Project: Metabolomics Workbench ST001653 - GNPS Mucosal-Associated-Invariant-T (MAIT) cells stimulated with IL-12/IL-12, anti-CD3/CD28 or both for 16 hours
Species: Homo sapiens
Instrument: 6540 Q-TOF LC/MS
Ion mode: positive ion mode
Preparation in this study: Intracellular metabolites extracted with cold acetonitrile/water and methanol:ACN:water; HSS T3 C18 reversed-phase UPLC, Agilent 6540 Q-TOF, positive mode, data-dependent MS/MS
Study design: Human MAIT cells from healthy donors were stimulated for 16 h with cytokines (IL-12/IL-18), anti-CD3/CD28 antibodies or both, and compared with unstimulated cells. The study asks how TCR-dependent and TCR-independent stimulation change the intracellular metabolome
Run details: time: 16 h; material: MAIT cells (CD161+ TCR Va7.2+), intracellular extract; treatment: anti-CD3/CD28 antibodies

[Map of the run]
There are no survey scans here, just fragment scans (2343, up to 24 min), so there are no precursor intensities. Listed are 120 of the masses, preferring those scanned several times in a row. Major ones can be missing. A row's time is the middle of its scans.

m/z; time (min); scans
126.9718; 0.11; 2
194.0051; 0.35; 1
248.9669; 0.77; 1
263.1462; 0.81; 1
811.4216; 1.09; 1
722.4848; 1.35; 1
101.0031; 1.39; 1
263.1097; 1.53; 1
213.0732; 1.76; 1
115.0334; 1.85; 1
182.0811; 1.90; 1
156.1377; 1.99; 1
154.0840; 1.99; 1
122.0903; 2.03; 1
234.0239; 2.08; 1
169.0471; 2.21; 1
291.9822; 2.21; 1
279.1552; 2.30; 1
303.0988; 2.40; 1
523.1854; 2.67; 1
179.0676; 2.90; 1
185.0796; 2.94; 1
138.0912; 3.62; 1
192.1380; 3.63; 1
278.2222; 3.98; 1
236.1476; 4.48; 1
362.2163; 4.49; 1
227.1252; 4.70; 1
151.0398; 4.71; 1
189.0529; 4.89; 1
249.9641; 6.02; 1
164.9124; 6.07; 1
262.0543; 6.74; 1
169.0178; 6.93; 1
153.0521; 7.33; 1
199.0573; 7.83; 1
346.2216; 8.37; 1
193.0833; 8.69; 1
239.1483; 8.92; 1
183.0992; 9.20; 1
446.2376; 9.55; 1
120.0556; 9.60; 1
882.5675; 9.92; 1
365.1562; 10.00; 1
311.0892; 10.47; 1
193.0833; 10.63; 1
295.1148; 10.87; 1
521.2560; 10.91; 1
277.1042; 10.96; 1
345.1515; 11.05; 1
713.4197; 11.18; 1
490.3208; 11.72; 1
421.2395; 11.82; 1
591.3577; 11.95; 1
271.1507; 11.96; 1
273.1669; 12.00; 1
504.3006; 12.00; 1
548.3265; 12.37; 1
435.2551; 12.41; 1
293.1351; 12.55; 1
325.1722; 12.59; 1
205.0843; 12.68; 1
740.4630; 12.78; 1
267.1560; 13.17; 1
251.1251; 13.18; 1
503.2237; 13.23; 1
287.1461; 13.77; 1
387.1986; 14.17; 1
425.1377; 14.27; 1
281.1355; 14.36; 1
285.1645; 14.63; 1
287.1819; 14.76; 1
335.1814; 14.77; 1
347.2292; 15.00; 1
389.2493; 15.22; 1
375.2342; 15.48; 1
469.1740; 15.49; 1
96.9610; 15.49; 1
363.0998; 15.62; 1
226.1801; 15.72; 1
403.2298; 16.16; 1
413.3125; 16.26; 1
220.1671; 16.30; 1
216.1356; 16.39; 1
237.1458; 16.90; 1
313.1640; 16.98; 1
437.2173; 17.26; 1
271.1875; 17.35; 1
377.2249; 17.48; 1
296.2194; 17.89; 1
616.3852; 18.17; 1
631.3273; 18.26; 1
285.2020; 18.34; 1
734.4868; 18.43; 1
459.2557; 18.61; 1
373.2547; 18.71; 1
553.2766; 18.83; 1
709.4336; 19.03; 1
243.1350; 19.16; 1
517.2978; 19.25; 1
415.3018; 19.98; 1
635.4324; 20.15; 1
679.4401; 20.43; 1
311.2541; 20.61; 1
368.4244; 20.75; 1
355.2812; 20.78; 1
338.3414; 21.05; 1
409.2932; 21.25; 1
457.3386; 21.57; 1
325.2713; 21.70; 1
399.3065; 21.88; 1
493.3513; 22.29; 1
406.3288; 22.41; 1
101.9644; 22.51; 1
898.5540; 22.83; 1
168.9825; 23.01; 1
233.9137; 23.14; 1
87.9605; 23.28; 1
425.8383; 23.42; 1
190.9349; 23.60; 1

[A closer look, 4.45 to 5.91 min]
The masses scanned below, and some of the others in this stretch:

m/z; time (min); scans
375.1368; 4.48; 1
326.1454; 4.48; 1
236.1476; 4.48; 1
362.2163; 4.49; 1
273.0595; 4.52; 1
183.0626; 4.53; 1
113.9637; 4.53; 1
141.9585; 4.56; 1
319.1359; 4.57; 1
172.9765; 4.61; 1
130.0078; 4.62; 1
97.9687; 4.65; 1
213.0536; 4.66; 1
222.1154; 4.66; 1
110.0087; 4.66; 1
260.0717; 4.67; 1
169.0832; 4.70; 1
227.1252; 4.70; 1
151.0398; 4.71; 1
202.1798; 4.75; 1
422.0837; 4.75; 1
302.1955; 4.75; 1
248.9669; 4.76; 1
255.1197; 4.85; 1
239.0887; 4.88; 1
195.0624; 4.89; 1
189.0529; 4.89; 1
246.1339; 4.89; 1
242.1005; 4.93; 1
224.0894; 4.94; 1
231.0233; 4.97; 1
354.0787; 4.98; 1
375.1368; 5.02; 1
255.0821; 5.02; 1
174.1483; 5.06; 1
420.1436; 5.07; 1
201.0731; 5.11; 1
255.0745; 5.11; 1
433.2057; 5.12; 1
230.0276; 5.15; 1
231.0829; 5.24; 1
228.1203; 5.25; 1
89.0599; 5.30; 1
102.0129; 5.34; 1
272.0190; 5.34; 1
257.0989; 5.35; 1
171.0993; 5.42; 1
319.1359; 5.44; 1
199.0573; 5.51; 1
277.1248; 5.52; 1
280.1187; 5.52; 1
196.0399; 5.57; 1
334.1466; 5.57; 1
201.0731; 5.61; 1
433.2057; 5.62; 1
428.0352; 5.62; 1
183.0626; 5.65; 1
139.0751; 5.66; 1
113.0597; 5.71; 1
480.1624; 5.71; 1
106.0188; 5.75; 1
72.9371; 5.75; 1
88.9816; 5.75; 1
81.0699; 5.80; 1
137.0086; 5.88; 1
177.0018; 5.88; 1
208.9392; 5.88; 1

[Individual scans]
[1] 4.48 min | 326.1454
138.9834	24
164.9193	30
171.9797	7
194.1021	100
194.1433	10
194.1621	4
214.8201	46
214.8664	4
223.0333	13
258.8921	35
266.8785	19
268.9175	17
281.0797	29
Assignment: Best ion formula, uncertain: C13H20N5O5+. A better scan would help confirm this. Some main peaks are unassigned, so the spectrum may be mixed.

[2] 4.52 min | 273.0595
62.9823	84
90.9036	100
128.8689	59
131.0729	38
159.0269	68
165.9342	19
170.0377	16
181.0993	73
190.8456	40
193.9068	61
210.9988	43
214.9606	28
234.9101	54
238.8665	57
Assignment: Reads as inorganic or metal-containing ion. Estimated probability 0.65.

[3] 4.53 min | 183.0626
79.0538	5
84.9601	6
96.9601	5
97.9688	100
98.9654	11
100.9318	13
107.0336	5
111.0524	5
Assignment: Reads as inorganic or metal-containing ion. Estimated probability 0.80.

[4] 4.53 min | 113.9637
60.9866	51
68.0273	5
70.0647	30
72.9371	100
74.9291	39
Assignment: Reads as inorganic or metal-containing ion. Estimated probability 0.80.

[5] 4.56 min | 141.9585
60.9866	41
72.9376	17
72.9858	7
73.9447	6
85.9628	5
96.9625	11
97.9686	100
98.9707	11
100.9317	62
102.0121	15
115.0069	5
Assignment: Reads as inorganic or metal-containing ion. Estimated probability 0.80.

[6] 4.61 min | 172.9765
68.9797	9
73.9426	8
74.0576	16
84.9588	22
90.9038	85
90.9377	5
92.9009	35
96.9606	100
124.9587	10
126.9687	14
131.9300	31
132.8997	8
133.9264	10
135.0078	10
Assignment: Reads as inorganic or metal-containing ion. Estimated probability 0.80.

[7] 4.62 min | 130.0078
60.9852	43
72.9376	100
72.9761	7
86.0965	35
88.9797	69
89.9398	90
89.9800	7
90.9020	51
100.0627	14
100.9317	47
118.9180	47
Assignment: Reads as inorganic or metal-containing ion. Estimated probability 0.65.

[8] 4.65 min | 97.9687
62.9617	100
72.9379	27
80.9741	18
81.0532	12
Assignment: Reads as inorganic or metal-containing ion. Estimated probability 0.65.

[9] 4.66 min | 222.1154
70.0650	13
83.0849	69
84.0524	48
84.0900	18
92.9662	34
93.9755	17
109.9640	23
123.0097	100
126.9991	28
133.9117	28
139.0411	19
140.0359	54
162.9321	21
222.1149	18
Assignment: Best ion formula, uncertain: C9H20NO3S+. Some main peaks are unassigned, so the spectrum may be mixed.

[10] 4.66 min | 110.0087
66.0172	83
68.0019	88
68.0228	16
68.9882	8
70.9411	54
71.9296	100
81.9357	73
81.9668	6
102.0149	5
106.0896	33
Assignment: Reads as inorganic or metal-containing ion. A better scan would help confirm this. Estimated probability 0.75.

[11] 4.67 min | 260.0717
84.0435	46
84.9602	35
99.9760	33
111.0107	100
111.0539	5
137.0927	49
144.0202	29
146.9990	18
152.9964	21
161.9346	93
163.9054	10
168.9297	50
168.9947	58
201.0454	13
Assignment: Best ion formula, uncertain: C9H19KNO3S+. Another ion of the same compound would help confirm this. Some main peaks are unassigned, so the spectrum may be mixed.

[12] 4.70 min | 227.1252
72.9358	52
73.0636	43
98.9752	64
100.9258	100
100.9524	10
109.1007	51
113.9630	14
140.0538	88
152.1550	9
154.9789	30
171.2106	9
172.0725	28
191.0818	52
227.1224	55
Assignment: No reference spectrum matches. Formula: undetermined.

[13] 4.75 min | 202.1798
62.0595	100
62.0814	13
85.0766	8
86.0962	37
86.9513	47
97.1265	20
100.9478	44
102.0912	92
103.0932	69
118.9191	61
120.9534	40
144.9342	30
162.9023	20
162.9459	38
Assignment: Tentatively 4-Hydroxy-1-(2-hydroxyethyl)-2,2,6,6-tetramethylpiperidine, CC1(C)CC(O)CC(C)(C)N1CCO (C11H23NO2, [M+H]+). Some main peaks are unassigned, so the spectrum may be mixed.

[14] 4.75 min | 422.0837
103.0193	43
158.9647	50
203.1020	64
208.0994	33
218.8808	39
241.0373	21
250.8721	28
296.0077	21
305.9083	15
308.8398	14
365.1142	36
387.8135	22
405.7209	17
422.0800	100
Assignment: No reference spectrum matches. Formula candidates: C18H20N3O5S2+, score 0.15.

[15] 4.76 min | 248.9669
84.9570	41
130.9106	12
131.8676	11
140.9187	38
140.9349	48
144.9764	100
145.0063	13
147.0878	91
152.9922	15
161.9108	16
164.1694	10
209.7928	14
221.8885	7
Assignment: Reads as inorganic or metal-containing ion. Estimated probability 0.65.

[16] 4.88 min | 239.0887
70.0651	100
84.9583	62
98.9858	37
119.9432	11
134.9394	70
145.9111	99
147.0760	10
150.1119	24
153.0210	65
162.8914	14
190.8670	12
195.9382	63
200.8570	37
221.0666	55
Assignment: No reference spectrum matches. Formula: undetermined. By mass alone: 150.1119 C6H16NO3+, 147.0760 C5H11N2O3+, 70.0651 C4H8N+.

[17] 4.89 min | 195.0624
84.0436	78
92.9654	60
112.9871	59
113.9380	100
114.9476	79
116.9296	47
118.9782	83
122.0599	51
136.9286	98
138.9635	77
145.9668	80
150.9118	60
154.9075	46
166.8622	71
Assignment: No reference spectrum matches. Formula: undetermined. By mass alone: 122.0599 C7H8NO+, 84.0436 C4H6NO+.

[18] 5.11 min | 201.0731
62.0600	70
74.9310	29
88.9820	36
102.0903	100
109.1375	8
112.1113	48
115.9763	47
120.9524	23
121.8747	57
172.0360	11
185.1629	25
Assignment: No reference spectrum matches. Formula: undetermined. By mass alone: 62.0600 C2H8NO+.

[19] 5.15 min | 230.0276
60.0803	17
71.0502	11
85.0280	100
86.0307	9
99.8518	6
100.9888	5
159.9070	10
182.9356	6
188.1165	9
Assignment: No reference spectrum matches. Formula: undetermined. By mass alone: 85.0280 C4H5O2+.

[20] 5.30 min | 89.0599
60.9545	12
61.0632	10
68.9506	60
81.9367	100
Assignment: Best ion formula, uncertain: C4H9O2+. Some main peaks are unassigned, so the spectrum may be mixed.

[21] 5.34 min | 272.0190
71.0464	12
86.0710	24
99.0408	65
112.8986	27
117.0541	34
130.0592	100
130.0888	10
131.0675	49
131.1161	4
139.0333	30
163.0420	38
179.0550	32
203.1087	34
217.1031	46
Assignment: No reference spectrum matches. Formula: undetermined. By mass alone: 86.0710 C3H8N3+.

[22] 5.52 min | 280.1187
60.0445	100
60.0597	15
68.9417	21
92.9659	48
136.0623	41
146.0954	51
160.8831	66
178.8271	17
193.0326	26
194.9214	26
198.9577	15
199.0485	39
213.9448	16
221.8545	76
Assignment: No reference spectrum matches. Formula: undetermined. By mass alone: 146.0954 C10H12N+, 60.0445 C2H6NO+.

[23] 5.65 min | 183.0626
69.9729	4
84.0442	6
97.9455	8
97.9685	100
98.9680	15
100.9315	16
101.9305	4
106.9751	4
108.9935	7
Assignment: Reads as inorganic or metal-containing ion. Estimated probability 0.80.

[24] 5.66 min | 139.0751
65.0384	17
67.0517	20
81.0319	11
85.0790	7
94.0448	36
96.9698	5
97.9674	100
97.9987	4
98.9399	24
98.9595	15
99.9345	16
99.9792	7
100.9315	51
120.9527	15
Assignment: Best ion formula, uncertain: C8H11O2+. Some main peaks are unassigned, so the spectrum may be mixed.

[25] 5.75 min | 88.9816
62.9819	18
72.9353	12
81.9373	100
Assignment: Reads as inorganic or metal-containing ion. Estimated probability 0.80.

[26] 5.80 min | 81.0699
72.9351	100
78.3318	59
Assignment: Best ion formula, uncertain: C6H9+. Possibly formed in the source. Some main peaks are unassigned, so the spectrum may be mixed.

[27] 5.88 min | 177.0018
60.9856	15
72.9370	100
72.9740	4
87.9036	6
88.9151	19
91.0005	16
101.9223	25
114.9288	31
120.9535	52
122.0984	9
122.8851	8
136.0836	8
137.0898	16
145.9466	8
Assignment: Reads as inorganic or metal-containing ion. Estimated probability 0.65.

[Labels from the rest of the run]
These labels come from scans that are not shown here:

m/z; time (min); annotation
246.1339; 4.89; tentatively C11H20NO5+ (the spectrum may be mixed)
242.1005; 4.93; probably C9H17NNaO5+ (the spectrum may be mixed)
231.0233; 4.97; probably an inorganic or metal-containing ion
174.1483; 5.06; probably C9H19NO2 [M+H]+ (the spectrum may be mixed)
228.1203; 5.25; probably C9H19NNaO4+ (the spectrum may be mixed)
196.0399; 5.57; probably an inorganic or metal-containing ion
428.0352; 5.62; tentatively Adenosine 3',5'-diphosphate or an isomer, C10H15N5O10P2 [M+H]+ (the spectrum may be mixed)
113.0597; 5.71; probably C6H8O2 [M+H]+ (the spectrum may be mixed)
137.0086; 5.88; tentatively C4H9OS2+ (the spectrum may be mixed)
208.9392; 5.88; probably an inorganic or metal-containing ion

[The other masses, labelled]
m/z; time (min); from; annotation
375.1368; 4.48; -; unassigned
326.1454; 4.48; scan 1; tentatively C13H20N5O5+ (the spectrum may be mixed)
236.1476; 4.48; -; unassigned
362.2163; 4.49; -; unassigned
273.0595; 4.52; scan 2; probably an inorganic or metal-containing ion
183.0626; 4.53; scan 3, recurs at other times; probably an inorganic or metal-containing ion (perhaps background, or a peak's tail)
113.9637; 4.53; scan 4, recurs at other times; probably an inorganic or metal-containing ion (perhaps background, or a peak's tail)
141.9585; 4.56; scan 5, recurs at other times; probably an inorganic or metal-containing ion (perhaps background, or a peak's tail)
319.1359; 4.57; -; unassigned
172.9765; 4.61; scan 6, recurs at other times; probably an inorganic or metal-containing ion (perhaps background, or a peak's tail)
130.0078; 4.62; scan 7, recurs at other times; probably an inorganic or metal-containing ion (perhaps background, or a peak's tail)
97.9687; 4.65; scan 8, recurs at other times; probably an inorganic or metal-containing ion (perhaps background, or a peak's tail)
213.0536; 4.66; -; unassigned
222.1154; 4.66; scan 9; tentatively C9H20NO3S+ (the spectrum may be mixed)
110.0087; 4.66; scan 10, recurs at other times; probably an inorganic or metal-containing ion (perhaps background, or a peak's tail)
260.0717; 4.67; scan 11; tentatively C9H19KNO3S+ (the spectrum may be mixed)
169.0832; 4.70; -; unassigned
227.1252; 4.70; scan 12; unassigned
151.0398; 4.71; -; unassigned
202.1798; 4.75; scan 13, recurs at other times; tentatively 4-Hydroxy-1-(2-hydroxyethyl)-2,2,6,6-tetramethylpiperidine, C11H23NO2 [M+H]+ (the spectrum may be mixed), usually a lab contaminant (perhaps background, or a peak's tail)
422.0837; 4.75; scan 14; unassigned
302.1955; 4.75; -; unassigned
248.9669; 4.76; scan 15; probably an inorganic or metal-containing ion
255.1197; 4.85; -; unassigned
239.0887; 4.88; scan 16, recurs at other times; unassigned (perhaps background, or a peak's tail)
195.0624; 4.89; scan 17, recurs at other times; unassigned (perhaps background, or a peak's tail)
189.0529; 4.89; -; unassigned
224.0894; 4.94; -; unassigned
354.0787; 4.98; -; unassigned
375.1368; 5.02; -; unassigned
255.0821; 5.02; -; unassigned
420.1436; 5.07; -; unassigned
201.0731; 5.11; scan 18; unassigned
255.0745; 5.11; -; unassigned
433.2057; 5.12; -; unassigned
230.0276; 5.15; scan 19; unassigned
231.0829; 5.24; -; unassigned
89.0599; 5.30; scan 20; tentatively C4H9O2+ (the spectrum may be mixed)
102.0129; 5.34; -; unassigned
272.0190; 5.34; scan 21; unassigned
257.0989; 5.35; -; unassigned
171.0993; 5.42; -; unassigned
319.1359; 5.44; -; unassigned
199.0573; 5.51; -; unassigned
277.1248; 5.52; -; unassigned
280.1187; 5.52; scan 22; unassigned
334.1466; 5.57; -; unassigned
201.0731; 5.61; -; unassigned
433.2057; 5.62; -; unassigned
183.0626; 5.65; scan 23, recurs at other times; probably an inorganic or metal-containing ion (perhaps background, or a peak's tail)
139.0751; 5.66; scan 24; tentatively C8H11O2+ (the spectrum may be mixed)
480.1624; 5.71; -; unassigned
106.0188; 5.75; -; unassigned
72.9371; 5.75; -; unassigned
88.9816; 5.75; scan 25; probably an inorganic or metal-containing ion
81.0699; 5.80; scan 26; tentatively C6H9+ (the spectrum may be mixed)
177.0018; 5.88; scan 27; probably an inorganic or metal-containing ion